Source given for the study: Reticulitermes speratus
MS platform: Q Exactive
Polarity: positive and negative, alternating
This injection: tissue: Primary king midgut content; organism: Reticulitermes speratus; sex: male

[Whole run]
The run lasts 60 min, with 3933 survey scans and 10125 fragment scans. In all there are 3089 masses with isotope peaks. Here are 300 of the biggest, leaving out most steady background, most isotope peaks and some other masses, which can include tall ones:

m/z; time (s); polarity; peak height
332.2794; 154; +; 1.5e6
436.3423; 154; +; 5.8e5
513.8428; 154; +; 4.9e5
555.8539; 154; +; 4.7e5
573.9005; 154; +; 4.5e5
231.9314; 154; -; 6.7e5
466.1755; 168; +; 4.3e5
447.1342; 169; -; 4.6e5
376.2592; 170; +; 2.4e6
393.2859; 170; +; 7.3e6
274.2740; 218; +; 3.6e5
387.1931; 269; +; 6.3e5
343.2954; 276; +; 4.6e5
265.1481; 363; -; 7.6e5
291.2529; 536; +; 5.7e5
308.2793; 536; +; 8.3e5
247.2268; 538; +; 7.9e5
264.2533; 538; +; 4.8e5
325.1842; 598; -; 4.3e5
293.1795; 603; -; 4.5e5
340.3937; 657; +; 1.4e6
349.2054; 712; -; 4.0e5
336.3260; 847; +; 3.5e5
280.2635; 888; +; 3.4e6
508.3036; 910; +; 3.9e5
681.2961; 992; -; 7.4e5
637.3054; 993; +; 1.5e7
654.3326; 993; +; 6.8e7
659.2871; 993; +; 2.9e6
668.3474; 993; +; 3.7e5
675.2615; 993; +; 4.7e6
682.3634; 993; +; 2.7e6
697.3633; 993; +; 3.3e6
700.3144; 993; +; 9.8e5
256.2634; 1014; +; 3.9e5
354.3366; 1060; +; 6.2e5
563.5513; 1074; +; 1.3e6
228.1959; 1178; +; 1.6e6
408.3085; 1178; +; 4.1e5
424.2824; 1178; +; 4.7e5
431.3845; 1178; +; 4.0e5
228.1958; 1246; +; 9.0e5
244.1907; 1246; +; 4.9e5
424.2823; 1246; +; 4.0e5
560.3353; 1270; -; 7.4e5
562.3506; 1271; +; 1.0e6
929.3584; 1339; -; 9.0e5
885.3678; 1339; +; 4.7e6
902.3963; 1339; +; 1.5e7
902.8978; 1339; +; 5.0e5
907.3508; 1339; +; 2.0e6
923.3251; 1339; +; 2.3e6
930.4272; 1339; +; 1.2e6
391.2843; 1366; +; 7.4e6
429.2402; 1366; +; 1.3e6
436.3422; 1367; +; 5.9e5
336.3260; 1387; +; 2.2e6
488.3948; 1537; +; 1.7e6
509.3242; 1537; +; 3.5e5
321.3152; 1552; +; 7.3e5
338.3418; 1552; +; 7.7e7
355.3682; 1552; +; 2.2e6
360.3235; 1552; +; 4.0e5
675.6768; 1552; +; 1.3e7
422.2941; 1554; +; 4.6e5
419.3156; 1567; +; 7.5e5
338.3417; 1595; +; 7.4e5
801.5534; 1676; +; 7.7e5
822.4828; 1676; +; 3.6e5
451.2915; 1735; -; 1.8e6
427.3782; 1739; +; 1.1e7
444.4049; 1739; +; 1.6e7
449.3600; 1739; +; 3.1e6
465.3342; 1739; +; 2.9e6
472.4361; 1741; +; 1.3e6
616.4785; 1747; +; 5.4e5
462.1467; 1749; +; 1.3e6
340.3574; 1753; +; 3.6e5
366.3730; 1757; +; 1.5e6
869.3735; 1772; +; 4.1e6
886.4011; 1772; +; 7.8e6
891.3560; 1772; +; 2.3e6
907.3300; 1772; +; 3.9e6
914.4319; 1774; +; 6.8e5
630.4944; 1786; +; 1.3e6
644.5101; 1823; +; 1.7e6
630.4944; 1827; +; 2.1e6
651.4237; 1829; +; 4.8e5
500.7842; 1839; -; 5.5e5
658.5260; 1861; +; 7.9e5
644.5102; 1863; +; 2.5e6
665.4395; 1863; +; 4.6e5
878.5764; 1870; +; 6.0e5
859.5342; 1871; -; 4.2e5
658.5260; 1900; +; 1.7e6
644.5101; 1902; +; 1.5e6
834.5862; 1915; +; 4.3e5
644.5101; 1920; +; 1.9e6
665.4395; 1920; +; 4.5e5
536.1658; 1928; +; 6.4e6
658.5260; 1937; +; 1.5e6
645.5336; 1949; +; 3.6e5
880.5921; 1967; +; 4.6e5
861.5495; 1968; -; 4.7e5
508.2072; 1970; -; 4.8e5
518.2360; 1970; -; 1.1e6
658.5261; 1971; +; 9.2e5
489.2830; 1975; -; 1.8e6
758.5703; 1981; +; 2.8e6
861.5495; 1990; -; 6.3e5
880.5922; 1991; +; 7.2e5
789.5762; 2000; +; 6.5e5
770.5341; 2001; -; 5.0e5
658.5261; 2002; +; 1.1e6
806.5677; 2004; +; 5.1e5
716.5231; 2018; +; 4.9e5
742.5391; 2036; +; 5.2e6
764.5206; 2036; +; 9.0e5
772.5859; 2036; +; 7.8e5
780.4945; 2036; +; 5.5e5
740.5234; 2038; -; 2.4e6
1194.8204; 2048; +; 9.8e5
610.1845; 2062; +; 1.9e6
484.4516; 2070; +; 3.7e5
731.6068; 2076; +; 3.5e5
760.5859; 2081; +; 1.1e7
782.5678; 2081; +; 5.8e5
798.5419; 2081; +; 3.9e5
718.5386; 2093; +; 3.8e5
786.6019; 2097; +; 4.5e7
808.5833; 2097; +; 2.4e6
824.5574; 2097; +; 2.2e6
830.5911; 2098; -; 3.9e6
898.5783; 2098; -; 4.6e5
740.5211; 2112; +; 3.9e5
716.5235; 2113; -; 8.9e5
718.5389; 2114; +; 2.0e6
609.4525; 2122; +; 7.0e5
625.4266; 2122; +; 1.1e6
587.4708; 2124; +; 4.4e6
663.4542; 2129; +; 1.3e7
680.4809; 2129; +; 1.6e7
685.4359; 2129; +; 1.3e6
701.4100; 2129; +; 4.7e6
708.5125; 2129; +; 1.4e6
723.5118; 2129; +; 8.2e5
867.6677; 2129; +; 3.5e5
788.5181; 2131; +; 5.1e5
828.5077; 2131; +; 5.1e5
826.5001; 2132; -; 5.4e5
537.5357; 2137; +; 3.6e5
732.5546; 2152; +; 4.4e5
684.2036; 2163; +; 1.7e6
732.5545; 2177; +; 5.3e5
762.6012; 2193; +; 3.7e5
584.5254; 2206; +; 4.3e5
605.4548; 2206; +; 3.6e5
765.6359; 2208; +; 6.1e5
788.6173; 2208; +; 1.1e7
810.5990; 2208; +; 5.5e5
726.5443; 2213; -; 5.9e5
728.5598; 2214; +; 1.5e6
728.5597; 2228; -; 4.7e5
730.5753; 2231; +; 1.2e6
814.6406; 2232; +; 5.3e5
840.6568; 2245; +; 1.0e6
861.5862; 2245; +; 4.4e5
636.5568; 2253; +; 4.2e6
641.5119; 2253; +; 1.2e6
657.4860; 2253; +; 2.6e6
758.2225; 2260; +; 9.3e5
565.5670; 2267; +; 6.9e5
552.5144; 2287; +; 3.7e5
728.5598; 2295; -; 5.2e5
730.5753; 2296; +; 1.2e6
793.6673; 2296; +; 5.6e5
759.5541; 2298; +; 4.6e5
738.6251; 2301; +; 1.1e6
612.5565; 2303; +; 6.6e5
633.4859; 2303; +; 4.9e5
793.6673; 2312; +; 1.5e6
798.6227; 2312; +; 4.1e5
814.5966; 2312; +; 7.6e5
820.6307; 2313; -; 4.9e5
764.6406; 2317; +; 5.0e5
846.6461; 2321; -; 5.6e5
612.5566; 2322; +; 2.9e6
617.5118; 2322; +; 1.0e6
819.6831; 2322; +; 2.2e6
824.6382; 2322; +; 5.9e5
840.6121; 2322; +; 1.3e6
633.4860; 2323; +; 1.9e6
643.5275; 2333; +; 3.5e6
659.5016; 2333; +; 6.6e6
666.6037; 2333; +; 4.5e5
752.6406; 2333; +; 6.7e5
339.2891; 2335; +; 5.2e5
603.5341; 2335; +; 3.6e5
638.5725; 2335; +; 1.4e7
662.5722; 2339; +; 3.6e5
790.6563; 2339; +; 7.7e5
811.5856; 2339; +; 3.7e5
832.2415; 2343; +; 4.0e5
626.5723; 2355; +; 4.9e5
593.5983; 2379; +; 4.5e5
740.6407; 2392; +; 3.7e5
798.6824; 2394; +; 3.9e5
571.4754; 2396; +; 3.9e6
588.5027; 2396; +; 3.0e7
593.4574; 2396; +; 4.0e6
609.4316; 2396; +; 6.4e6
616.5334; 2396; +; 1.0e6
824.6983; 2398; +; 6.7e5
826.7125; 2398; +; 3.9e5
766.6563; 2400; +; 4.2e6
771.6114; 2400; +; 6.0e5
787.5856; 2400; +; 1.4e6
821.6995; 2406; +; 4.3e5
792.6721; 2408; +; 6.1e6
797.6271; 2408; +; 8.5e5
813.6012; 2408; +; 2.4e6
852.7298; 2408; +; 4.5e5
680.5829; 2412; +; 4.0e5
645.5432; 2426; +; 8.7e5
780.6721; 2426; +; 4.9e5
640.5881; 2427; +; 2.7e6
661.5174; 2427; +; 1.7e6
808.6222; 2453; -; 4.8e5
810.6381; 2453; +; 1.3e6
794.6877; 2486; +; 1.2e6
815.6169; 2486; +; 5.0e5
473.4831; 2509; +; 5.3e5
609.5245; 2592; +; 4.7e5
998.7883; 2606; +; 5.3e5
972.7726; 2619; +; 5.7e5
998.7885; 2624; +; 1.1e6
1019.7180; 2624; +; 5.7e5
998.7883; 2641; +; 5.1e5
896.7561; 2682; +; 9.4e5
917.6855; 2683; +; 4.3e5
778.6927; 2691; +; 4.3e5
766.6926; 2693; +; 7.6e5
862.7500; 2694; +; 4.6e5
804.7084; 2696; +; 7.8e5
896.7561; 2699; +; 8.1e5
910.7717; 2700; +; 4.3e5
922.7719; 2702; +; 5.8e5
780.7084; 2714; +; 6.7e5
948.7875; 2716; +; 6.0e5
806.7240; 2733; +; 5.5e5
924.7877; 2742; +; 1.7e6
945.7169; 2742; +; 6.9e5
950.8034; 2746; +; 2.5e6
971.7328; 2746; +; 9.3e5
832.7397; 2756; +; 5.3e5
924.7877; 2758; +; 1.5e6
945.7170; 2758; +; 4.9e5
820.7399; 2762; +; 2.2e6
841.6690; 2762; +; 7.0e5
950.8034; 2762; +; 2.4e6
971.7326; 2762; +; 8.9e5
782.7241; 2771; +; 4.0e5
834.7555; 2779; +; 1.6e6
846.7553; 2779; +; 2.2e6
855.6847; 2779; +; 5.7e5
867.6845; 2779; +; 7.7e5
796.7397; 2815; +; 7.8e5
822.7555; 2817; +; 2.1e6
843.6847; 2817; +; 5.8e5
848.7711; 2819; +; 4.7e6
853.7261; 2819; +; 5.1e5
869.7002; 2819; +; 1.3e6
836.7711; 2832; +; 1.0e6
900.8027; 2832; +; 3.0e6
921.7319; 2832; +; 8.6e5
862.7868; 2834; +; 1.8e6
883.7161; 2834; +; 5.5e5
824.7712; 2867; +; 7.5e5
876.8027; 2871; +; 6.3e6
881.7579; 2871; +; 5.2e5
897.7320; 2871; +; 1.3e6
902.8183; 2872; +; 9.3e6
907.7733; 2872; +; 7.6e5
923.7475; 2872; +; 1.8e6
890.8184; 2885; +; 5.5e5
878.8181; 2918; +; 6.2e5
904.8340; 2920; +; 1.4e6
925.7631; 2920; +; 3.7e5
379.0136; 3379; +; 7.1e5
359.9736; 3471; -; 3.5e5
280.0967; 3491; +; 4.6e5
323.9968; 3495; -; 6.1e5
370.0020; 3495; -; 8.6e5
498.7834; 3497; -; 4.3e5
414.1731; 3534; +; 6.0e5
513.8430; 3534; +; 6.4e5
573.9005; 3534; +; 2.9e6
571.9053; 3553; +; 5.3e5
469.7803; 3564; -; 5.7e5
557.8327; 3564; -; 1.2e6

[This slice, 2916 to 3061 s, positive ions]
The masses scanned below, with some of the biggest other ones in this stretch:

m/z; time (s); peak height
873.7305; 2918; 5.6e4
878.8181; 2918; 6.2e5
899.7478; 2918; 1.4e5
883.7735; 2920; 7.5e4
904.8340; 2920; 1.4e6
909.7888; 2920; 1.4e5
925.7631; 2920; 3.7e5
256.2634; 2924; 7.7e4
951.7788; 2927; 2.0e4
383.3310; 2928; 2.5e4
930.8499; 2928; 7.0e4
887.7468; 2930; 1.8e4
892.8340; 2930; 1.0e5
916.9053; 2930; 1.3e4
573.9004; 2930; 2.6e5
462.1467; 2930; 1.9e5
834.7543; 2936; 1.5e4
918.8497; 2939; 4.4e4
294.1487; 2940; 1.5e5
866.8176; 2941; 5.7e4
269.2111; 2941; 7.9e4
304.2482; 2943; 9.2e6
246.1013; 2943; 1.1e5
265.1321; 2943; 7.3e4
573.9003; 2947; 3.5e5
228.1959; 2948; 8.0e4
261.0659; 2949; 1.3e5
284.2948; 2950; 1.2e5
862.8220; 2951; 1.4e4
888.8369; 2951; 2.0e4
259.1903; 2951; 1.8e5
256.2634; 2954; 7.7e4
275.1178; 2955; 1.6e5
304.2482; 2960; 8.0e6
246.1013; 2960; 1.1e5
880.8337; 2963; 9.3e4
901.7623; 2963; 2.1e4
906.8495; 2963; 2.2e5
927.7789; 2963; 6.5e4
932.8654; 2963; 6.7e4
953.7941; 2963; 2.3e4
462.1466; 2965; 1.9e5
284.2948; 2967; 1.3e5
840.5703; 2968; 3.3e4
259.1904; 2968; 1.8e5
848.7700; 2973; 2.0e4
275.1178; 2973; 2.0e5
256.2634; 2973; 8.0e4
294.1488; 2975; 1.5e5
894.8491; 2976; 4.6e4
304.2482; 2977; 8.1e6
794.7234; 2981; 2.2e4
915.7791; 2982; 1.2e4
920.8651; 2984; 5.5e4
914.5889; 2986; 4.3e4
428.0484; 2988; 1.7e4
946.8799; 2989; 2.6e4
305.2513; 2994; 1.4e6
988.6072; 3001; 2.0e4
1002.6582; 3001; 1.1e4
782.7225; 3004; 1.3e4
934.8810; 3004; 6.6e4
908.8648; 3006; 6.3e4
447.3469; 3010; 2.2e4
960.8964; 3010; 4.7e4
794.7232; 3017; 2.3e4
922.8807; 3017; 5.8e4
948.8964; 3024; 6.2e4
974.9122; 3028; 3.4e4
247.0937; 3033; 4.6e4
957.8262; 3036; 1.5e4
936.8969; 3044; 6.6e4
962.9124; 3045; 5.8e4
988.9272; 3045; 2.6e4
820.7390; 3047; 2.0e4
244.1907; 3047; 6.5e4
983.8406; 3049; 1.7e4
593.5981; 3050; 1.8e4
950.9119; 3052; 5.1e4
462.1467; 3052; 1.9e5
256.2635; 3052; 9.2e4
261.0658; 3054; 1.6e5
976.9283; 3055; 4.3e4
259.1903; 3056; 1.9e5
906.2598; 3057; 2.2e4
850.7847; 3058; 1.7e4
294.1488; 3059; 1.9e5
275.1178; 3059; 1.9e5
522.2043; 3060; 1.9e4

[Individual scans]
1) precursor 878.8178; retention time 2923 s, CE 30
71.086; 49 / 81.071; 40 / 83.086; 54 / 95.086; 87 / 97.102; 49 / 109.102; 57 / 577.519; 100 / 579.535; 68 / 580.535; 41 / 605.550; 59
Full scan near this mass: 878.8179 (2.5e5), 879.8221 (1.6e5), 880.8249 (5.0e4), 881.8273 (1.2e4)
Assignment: [M+NH4]+ of TG 52:1, C55H104O6 (rule-based lipid annotation). Only the total of carbons and double bonds is known.
Peaks:
- 71.086 = C5H11+
- 81.071 = C6H9+
- 83.086 = C6H11+
- 95.086 = C7H11+
- 97.102 = C7H13+
- 109.102 = C8H13+

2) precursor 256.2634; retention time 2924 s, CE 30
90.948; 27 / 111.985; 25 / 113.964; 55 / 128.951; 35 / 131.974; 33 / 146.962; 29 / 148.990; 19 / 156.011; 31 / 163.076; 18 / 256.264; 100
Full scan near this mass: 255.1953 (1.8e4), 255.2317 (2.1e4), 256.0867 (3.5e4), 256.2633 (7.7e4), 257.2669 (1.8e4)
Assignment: Best ion formula, uncertain: C16H34NO+. This spectrum alone may not be enough to confirm it. Much of the strong signal is not assigned to this ion.

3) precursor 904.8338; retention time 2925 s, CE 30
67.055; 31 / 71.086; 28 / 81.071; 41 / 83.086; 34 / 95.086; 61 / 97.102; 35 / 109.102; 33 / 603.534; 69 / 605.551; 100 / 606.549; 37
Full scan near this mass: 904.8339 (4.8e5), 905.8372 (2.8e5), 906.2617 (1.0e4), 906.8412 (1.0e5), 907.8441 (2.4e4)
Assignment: Ion formula C57H110NO6+; adduct and structure open. (p = 1.00). Likely class: Glycerolipids.
Peaks:
- 67.055 = C5H7+
- 71.086 = C5H11+
- 81.071 = C6H9+
- 83.086 = C6H11+
- 95.086 = C7H11+
- 97.102 = C7H13+
- 109.102 = C8H13+
- 605.551 = C39H73O4+
- 606.549 = C38H72NO4+

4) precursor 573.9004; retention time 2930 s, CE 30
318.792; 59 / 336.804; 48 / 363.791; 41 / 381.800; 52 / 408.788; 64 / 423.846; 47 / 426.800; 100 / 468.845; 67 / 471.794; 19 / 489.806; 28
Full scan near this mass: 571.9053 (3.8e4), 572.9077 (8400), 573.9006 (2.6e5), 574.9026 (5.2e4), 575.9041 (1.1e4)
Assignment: Reads as inorganic or metal-containing ion. (p = 0.80)

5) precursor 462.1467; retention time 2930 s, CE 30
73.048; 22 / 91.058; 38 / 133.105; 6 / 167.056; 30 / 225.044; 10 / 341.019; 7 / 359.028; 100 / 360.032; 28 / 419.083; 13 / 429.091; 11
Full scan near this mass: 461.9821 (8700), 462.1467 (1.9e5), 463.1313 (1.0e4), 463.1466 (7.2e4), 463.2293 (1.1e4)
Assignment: Reads as siloxane background ion. (p = 0.95)

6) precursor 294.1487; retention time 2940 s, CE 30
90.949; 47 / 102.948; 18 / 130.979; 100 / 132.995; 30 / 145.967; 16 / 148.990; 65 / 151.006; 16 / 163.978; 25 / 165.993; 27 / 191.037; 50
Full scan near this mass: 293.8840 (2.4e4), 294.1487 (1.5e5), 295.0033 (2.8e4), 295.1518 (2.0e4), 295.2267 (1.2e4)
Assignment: Reads as iron adduct ion (FeC12H30O4+). (p = 0.83)

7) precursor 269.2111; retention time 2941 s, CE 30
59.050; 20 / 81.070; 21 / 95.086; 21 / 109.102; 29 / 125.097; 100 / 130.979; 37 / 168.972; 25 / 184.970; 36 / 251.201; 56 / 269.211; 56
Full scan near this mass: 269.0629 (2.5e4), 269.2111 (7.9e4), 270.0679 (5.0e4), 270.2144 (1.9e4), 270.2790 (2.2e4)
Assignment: Tentatively 2,2,4-Trimethyl-1,3-pentadienol diisobutyrate, CC(C)C(=O)OCC(C)(C)C(OC(=O)C(C)C)C(C)C (C16H30O4, [M+H-H2O]+). This ion alone may not settle the call. (p = 0.53).
Peaks:
- 59.050 = C3H7O+
- 81.070 = C6H9+
- 95.086 = C7H11+
- 109.102 = C8H13+
- 125.097 = C8H13O+
- 251.201 = C16H27O2+
- 269.211 = C16H29O3+ (precursor)

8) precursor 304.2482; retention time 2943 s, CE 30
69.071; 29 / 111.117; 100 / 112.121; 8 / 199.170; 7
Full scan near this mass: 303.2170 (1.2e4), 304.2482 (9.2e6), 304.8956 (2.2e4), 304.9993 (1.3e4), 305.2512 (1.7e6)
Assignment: [M+NH4]+ of C16H30O4, probably 2,2,4-Trimethyl-1,3-pentadienol diisobutyrate, CC(C)C(=O)OCC(C)(C)C(OC(=O)C(C)C)C(C)C. (p = 0.87). Likely class: Carboxylic acids and derivatives.
Peaks:
- 69.071 = C5H9+
- 111.117 = C8H15+
- 199.170 = C12H23O2+
Ranked candidates for C16H30O4 [M+NH4]+:
- 2,2,4-Trimethyl-1,3-pentadienol diisobutyrate, CC(C)C(=O)OCC(C)(C)C(OC(=O)C(C)C)C(C)C (0.87)
- (3-butanoyloxy-2,2,4-trimethylpentyl) butanoate, CCCC(=O)OCC(C)(C)C(OC(=O)CCC)C(C)C (0.04)
- something else (0.09)

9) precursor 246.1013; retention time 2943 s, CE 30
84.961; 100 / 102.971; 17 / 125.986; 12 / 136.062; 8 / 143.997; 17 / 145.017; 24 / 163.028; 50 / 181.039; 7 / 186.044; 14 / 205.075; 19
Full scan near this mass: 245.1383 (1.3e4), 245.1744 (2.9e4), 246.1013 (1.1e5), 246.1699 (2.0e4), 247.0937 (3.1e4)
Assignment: Reads as calcium adduct ion (CaC9H20NO4+). (p = 0.85)

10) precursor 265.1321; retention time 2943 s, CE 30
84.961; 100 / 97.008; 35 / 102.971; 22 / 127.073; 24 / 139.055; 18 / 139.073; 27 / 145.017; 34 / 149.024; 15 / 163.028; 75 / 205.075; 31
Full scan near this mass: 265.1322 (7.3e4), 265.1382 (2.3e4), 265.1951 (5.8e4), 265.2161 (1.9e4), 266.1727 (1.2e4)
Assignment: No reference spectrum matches. Formula: undetermined. The spectrum may be mixed.

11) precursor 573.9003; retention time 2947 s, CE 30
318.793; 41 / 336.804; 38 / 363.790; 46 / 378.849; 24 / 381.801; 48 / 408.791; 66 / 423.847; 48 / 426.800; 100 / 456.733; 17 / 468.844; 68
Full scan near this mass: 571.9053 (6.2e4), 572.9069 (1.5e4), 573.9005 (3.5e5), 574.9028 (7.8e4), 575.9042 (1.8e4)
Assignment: Reads as inorganic or metal-containing ion. (p = 0.80)

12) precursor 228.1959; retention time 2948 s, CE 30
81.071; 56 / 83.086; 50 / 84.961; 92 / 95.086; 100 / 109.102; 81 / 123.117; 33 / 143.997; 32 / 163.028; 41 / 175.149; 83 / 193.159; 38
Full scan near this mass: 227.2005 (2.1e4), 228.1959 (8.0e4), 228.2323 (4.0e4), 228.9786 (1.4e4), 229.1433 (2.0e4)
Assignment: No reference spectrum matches. Formula: undetermined. Losses from the precursor: H2O + NH3 to 193.159.

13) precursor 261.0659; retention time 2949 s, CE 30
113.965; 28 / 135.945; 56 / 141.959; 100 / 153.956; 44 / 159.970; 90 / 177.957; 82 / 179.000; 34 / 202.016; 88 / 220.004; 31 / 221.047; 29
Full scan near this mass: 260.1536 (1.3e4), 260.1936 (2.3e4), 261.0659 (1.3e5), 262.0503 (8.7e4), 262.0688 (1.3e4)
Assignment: Reads as iron adduct ion (FeC9H19NO4+). (p = 0.83)

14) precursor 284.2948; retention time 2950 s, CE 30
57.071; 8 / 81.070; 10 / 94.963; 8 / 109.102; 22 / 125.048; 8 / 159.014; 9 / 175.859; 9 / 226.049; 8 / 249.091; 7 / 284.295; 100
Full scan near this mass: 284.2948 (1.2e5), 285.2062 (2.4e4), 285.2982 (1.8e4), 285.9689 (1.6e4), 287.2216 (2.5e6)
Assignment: Ion formula C18H38NO+; adduct and structure open.

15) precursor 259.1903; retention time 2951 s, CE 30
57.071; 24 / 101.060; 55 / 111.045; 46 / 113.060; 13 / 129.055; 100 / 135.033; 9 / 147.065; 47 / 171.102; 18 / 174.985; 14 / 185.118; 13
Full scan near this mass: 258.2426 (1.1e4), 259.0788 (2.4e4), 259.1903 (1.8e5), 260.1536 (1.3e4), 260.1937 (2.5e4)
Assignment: Likely formula C14H26O4 ([M+H]+, ion C14H27O4+). (p = 0.95). Likely class: Fatty Acyls.
Peaks:
- 57.071 = C4H9+
- 101.060 = C5H9O2+
- 111.045 = C6H7O2+
- 113.060 = C6H9O2+
- 129.055 = C6H9O3+
- 147.065 = C6H11O4+
- 171.102 = C9H15O3+
- 185.118 = C10H17O3+

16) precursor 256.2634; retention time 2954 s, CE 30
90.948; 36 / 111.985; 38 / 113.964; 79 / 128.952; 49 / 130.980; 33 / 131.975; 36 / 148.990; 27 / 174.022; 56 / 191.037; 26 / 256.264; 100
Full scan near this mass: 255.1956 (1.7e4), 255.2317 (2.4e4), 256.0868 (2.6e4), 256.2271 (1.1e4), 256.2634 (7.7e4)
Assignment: Best ion formula, uncertain: C16H34NO+. This spectrum alone may not be enough to confirm it. Much of the strong signal is not assigned to this ion.

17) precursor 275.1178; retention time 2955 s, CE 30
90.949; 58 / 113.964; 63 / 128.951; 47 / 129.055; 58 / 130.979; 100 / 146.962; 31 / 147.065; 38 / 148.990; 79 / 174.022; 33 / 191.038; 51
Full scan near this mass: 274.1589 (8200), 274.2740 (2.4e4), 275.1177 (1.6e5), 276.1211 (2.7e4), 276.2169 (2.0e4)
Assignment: Reads as iron adduct ion (FeC11H25NO3+). (p = 0.91)

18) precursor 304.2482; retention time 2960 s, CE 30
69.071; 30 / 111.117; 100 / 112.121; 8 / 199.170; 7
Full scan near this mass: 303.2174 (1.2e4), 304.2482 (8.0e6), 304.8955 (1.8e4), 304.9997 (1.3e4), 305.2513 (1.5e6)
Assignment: [M+NH4]+ of C16H30O4, probably 2,2,4-Trimethyl-1,3-pentadienol diisobutyrate, CC(C)C(=O)OCC(C)(C)C(OC(=O)C(C)C)C(C)C. (p = 0.87). Likely class: Carboxylic acids and derivatives.
Peaks:
- 69.071 = C5H9+
- 111.117 = C8H15+
- 199.170 = C12H23O2+
Ranked candidates for C16H30O4 [M+NH4]+:
- 2,2,4-Trimethyl-1,3-pentadienol diisobutyrate, CC(C)C(=O)OCC(C)(C)C(OC(=O)C(C)C)C(C)C (0.87)
- (3-butanoyloxy-2,2,4-trimethylpentyl) butanoate, CCCC(=O)OCC(C)(C)C(OC(=O)CCC)C(C)C (0.04)
- something else (0.09)

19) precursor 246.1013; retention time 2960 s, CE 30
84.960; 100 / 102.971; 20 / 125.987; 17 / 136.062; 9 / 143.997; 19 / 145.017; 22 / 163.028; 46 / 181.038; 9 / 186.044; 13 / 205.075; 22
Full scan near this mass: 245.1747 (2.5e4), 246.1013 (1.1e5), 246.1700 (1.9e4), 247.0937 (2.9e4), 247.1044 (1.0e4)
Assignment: Reads as calcium adduct ion (CaC9H20NO4+). (p = 0.85)

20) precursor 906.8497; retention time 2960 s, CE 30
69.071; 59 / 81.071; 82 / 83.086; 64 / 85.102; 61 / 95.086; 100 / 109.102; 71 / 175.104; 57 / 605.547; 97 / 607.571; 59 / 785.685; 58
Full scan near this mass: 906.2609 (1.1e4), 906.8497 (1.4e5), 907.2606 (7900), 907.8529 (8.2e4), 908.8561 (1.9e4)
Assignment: Best ion formula, uncertain: C57H112NO6+.

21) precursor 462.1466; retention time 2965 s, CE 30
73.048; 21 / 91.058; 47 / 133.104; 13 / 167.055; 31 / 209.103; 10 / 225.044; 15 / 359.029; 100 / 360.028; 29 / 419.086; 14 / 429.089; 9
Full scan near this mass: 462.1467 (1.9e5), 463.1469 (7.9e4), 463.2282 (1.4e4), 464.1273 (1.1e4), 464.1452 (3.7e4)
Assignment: Reads as siloxane background ion. (p = 0.95)

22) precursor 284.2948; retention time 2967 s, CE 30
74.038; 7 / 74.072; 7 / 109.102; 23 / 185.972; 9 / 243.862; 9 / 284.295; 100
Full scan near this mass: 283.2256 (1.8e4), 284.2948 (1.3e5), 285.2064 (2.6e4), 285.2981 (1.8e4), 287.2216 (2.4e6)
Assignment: Best ion formula, uncertain: C18H38NO+.

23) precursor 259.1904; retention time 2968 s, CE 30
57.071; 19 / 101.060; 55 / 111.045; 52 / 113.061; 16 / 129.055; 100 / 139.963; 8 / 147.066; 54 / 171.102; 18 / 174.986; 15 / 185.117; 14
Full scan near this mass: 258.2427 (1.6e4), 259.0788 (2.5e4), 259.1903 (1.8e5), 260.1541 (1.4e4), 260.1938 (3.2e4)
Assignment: Tentatively dibutyladipate, CCCCOC(=O)CCCCC(=O)OCCCC (C14H26O4, [M+H]+). (p = 0.54). Likely class: Fatty Acyls.
Peaks:
- 57.071 = C4H9+
- 101.060 = C5H9O2+
- 111.045 = C6H7O2+
- 113.061 = C6H9O2+
- 129.055 = C6H9O3+
- 147.066 = C6H11O4+
- 171.102 = C9H15O3+
- 185.117 = C10H17O3+
Ranked candidates for C14H26O4 [M+H]+:
- dibutyladipate, CCCCOC(=O)CCCCC(=O)OCCCC (0.54)
- Diisobutyl adipate, CC(C)COC(=O)CCCCC(=O)OCC(C)C (0.19)
- something else (0.27)

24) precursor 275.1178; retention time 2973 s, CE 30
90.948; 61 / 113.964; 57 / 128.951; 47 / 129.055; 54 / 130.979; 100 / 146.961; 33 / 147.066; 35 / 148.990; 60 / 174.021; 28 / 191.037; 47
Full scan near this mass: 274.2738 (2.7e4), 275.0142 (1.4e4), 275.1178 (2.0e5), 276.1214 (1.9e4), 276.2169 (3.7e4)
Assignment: Reads as iron adduct ion (FeC11H25NO3+). (p = 0.91)

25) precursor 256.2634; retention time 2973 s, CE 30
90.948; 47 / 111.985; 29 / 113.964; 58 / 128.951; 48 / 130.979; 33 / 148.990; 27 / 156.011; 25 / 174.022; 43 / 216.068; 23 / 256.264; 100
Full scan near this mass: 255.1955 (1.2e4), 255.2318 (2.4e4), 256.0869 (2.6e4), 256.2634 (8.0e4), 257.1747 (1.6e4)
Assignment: Best ion formula, uncertain: C16H34NO+. This spectrum alone may not be enough to confirm it. Much of the strong signal is not assigned to this ion.

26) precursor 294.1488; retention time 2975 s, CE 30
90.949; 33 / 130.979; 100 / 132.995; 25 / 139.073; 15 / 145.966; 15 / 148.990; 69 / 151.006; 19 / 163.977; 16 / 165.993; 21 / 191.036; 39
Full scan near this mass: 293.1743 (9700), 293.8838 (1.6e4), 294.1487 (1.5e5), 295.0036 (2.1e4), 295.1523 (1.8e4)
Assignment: Reads as iron adduct ion (FeC12H30O4+). (p = 0.83)

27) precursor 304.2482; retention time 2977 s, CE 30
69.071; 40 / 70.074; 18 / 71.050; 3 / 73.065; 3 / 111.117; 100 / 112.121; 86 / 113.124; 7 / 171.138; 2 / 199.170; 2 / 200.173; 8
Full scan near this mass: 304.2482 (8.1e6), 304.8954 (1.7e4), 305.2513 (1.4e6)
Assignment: [M+NH4]+ of C16H30O4; a weak lead is 2,2,4-Trimethyl-1,3-pentadienol diisobutyrate, CC(C)C(=O)OCC(C)(C)C(OC(=O)C(C)C)C(C)C or something close to it. (p = 0.59). Likely class: Carboxylic acids and derivatives.
Peaks:
- 69.071 = C5H9+
- 111.117 = C8H15+
Ranked candidates for C16H30O4 [M+NH4]+:
- 2,2,4-Trimethyl-1,3-pentadienol diisobutyrate, CC(C)C(=O)OCC(C)(C)C(OC(=O)C(C)C)C(C)C (0.32)
- (3-butanoyloxy-2,2,4-trimethylpentyl) butanoate, CCCC(=O)OCC(C)(C)C(OC(=O)CCC)C(C)C (0.08)
- 2,4,4-trimethylpentane-1,3-diyl bis(2-methylpropanoate), CC(C)C(=O)OCC(C)C(OC(=O)C(C)C)C(C)(C)C (0.06)
- something else (0.54)

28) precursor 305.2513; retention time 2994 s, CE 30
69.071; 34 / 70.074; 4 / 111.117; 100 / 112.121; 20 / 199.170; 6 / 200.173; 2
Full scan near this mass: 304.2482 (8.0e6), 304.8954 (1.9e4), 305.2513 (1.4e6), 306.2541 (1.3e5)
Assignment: [M+NH4]+ of C16H30O4, probably 2,2,4-Trimethyl-1,3-pentadienol diisobutyrate, CC(C)C(=O)OCC(C)(C)C(OC(=O)C(C)C)C(C)C. (p = 0.79) Likely class: Carboxylic acids and derivatives. The selected precursor is its M+1 isotope peak.

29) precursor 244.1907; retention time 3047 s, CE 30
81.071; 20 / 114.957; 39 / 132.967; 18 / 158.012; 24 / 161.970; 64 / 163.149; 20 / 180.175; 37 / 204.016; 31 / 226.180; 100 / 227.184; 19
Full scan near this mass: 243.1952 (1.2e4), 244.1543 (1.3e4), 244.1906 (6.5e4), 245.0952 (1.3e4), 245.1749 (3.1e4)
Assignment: Likely formula C13H25NO3 ([M+H]+, ion C13H26NO3+). Much of the strong signal is not assigned to this ion.

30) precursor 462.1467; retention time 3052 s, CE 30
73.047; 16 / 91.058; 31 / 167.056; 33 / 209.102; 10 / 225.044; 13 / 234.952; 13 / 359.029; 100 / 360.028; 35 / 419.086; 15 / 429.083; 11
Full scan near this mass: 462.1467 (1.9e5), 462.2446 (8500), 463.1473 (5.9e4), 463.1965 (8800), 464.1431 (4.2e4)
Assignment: Reads as siloxane background ion. (p = 0.95)

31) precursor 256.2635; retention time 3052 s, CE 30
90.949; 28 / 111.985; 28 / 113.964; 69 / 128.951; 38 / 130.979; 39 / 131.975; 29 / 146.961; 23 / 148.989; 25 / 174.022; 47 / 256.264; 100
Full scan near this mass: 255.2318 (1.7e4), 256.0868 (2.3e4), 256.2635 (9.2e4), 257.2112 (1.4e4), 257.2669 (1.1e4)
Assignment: Best ion formula, uncertain: C16H34NO+. This spectrum alone may not be enough to confirm it. Much of the strong signal is not assigned to this ion.

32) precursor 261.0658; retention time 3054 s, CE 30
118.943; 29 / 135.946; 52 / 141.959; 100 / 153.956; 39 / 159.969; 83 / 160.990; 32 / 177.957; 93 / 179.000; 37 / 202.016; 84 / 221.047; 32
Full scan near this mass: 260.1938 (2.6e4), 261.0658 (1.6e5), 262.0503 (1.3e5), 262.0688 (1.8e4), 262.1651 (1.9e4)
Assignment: Reads as iron adduct ion (FeC9H19NO4+). (p = 0.83)

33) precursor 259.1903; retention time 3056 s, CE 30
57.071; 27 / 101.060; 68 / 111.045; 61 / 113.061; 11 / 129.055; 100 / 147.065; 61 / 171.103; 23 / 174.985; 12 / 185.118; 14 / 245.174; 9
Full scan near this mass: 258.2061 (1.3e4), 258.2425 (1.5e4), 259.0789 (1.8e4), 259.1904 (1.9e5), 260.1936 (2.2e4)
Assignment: Likely Mono(2-ethylhexyl) adipate, CCCCC(CC)COC(=O)CCCCC(=O)O or a close isomer (C14H26O4, [M+H]+). (p = 0.79). Likely class: Fatty Acyls.
Peaks:
- 57.071 = C4H9+
- 101.060 = C5H9O2+
- 111.045 = C6H7O2+
- 113.061 = C6H9O2+
- 129.055 = C6H9O3+
- 147.065 = C6H11O4+
- 171.103 = C9H15O3+
- 185.118 = C10H17O3+
Ranked candidates for C14H26O4 [M+H]+:
- Mono(2-ethylhexyl) adipate, CCCCC(CC)COC(=O)CCCCC(=O)O (0.19)
- Diisobutyl adipate, CC(C)COC(=O)CCCCC(=O)OCC(C)C (0.04)
- something else (0.77)

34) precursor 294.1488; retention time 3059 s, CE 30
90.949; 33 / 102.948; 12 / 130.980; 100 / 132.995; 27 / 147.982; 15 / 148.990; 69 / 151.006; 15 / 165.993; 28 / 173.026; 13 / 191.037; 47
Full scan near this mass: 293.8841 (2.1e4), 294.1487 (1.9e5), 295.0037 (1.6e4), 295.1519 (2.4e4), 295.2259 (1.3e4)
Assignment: Reads as iron adduct ion (FeC12H30O4+). (p = 0.83)

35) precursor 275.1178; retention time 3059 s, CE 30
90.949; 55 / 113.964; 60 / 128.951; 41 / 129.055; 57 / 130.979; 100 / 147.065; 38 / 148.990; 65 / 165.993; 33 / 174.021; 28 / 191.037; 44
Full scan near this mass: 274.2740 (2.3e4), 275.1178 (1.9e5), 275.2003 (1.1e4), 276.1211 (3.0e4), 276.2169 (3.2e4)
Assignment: Reads as iron adduct ion (FeC11H25NO3+). (p = 0.91)

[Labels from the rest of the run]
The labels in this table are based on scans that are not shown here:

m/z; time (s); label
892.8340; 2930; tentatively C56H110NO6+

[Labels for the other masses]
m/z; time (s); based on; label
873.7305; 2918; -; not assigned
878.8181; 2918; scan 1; TG 52:1, C55H104O6 [M+NH4]+
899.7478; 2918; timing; probably [M+K]+ of the molecule that gives 878.8181 (TG 52:1)
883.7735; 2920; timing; probably [M+Na]+ of the molecule that gives 878.8181 (TG 52:1)
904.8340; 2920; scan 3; C57H110NO6+, which with 909.7888 and 925.7631 fits [M+NH4]+ of C57H106O6
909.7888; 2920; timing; probably [M+Na]+ of the molecule that gives 904.8340 (C57H106O6)
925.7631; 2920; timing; probably [M+K]+ of the molecule that gives 904.8340 (C57H106O6)
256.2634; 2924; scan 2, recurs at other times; tentatively C16H34NO+ (the spectrum may be mixed) (perhaps background, or a peak's tail)
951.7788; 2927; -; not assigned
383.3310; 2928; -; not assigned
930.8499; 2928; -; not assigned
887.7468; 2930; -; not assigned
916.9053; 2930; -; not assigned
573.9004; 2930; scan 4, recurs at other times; probably an inorganic or metal-containing ion (perhaps background, or a peak's tail)
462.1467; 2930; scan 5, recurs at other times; probably a siloxane background ion (perhaps background, or a peak's tail)
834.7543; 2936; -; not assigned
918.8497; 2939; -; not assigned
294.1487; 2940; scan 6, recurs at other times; probably an iron adduct ion (perhaps background, or a peak's tail)
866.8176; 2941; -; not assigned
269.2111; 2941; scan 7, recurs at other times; tentatively 2,2,4-Trimethyl-1,3-pentadienol diisobutyrate, C16H30O4 [M+H-H2O]+, usually a lab contaminant (perhaps background, or a peak's tail)
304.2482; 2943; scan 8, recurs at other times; likely 2,2,4-Trimethyl-1,3-pentadienol diisobutyrate, C16H30O4 [M+NH4]+, usually a lab contaminant (perhaps background, or a peak's tail)
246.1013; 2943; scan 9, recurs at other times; probably a calcium adduct ion (perhaps background, or a peak's tail)
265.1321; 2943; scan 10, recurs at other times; not assigned (perhaps background, or a peak's tail)
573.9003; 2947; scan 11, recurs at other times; probably an inorganic or metal-containing ion (perhaps background, or a peak's tail)
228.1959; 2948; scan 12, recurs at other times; not assigned (perhaps background, or a peak's tail)
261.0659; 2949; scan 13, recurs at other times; probably an iron adduct ion (perhaps background, or a peak's tail)
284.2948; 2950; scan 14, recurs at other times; probably C18H38NO+ (perhaps background, or a peak's tail)
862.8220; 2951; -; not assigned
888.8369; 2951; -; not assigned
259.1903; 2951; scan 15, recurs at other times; probably C14H26O4 [M+H]+ (perhaps background, or a peak's tail)
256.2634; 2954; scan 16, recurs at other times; tentatively C16H34NO+ (the spectrum may be mixed) (perhaps background, or a peak's tail)
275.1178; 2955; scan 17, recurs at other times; probably an iron adduct ion (perhaps background, or a peak's tail)
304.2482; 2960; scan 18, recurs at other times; likely 2,2,4-Trimethyl-1,3-pentadienol diisobutyrate, C16H30O4 [M+NH4]+, usually a lab contaminant (perhaps background, or a peak's tail)
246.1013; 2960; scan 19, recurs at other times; probably a calcium adduct ion (perhaps background, or a peak's tail)
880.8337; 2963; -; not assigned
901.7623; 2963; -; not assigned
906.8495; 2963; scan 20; tentatively C57H112NO6+
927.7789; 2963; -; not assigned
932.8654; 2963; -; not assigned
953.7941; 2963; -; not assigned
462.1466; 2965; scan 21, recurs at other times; probably a siloxane background ion (perhaps background, or a peak's tail)
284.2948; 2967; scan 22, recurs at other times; tentatively C18H38NO+ (perhaps background, or a peak's tail)
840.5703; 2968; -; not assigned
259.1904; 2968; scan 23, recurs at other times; tentatively dibutyladipate, C14H26O4 [M+H]+, usually a lab contaminant (perhaps background, or a peak's tail)
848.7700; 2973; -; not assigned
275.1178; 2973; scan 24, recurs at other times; probably an iron adduct ion (perhaps background, or a peak's tail)
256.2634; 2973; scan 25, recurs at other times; tentatively C16H34NO+ (the spectrum may be mixed) (perhaps background, or a peak's tail)
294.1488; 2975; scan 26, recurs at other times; probably an iron adduct ion (perhaps background, or a peak's tail)
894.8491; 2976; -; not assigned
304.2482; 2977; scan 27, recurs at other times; tentatively 2,2,4-Trimethyl-1,3-pentadienol diisobutyrate or an isomer, C16H30O4 [M+NH4]+, usually a lab contaminant (perhaps background, or a peak's tail)
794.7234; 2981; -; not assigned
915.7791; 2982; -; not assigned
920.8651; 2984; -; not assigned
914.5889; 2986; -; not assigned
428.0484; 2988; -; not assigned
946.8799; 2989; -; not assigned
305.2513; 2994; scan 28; perhaps an isotope peak of C16H34NO4+
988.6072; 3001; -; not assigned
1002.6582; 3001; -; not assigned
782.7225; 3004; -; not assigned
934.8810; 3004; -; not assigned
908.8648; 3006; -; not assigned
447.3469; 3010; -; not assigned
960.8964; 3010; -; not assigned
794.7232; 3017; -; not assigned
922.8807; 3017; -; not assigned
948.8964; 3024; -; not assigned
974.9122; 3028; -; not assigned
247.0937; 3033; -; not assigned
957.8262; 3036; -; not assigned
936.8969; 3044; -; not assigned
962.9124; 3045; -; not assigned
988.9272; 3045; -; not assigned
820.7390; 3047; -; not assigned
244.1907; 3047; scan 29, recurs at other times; probably C13H25NO3 [M+H]+ (the spectrum may be mixed) (perhaps background, or a peak's tail)
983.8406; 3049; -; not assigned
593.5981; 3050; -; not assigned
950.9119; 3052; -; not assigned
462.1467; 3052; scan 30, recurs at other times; probably a siloxane background ion (perhaps background, or a peak's tail)
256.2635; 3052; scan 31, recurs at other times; tentatively C16H34NO+ (the spectrum may be mixed) (perhaps background, or a peak's tail)
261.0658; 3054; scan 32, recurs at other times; probably an iron adduct ion (perhaps background, or a peak's tail)
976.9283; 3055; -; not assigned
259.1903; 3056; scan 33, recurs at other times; likely Mono(2-ethylhexyl) adipate or an isomer, C14H26O4 [M+H]+, usually a lab contaminant (perhaps background, or a peak's tail)
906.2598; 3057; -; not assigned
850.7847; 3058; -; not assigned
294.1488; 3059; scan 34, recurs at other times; probably an iron adduct ion (perhaps background, or a peak's tail)
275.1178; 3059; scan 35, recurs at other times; probably an iron adduct ion (perhaps background, or a peak's tail)
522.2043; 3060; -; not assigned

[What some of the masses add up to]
- At 2918 s, 3 masses probably come from one molecule, TG 52:1 (C55H104O6): 878.8181 [M+NH4]+, 883.7735 [M+Na]+ and 899.7478 [M+K]+.
- At 2920 s, 3 masses probably come from one molecule, C57H106O6: 904.8340 [M+NH4]+, 909.7888 [M+Na]+ and 925.7631 [M+K]+.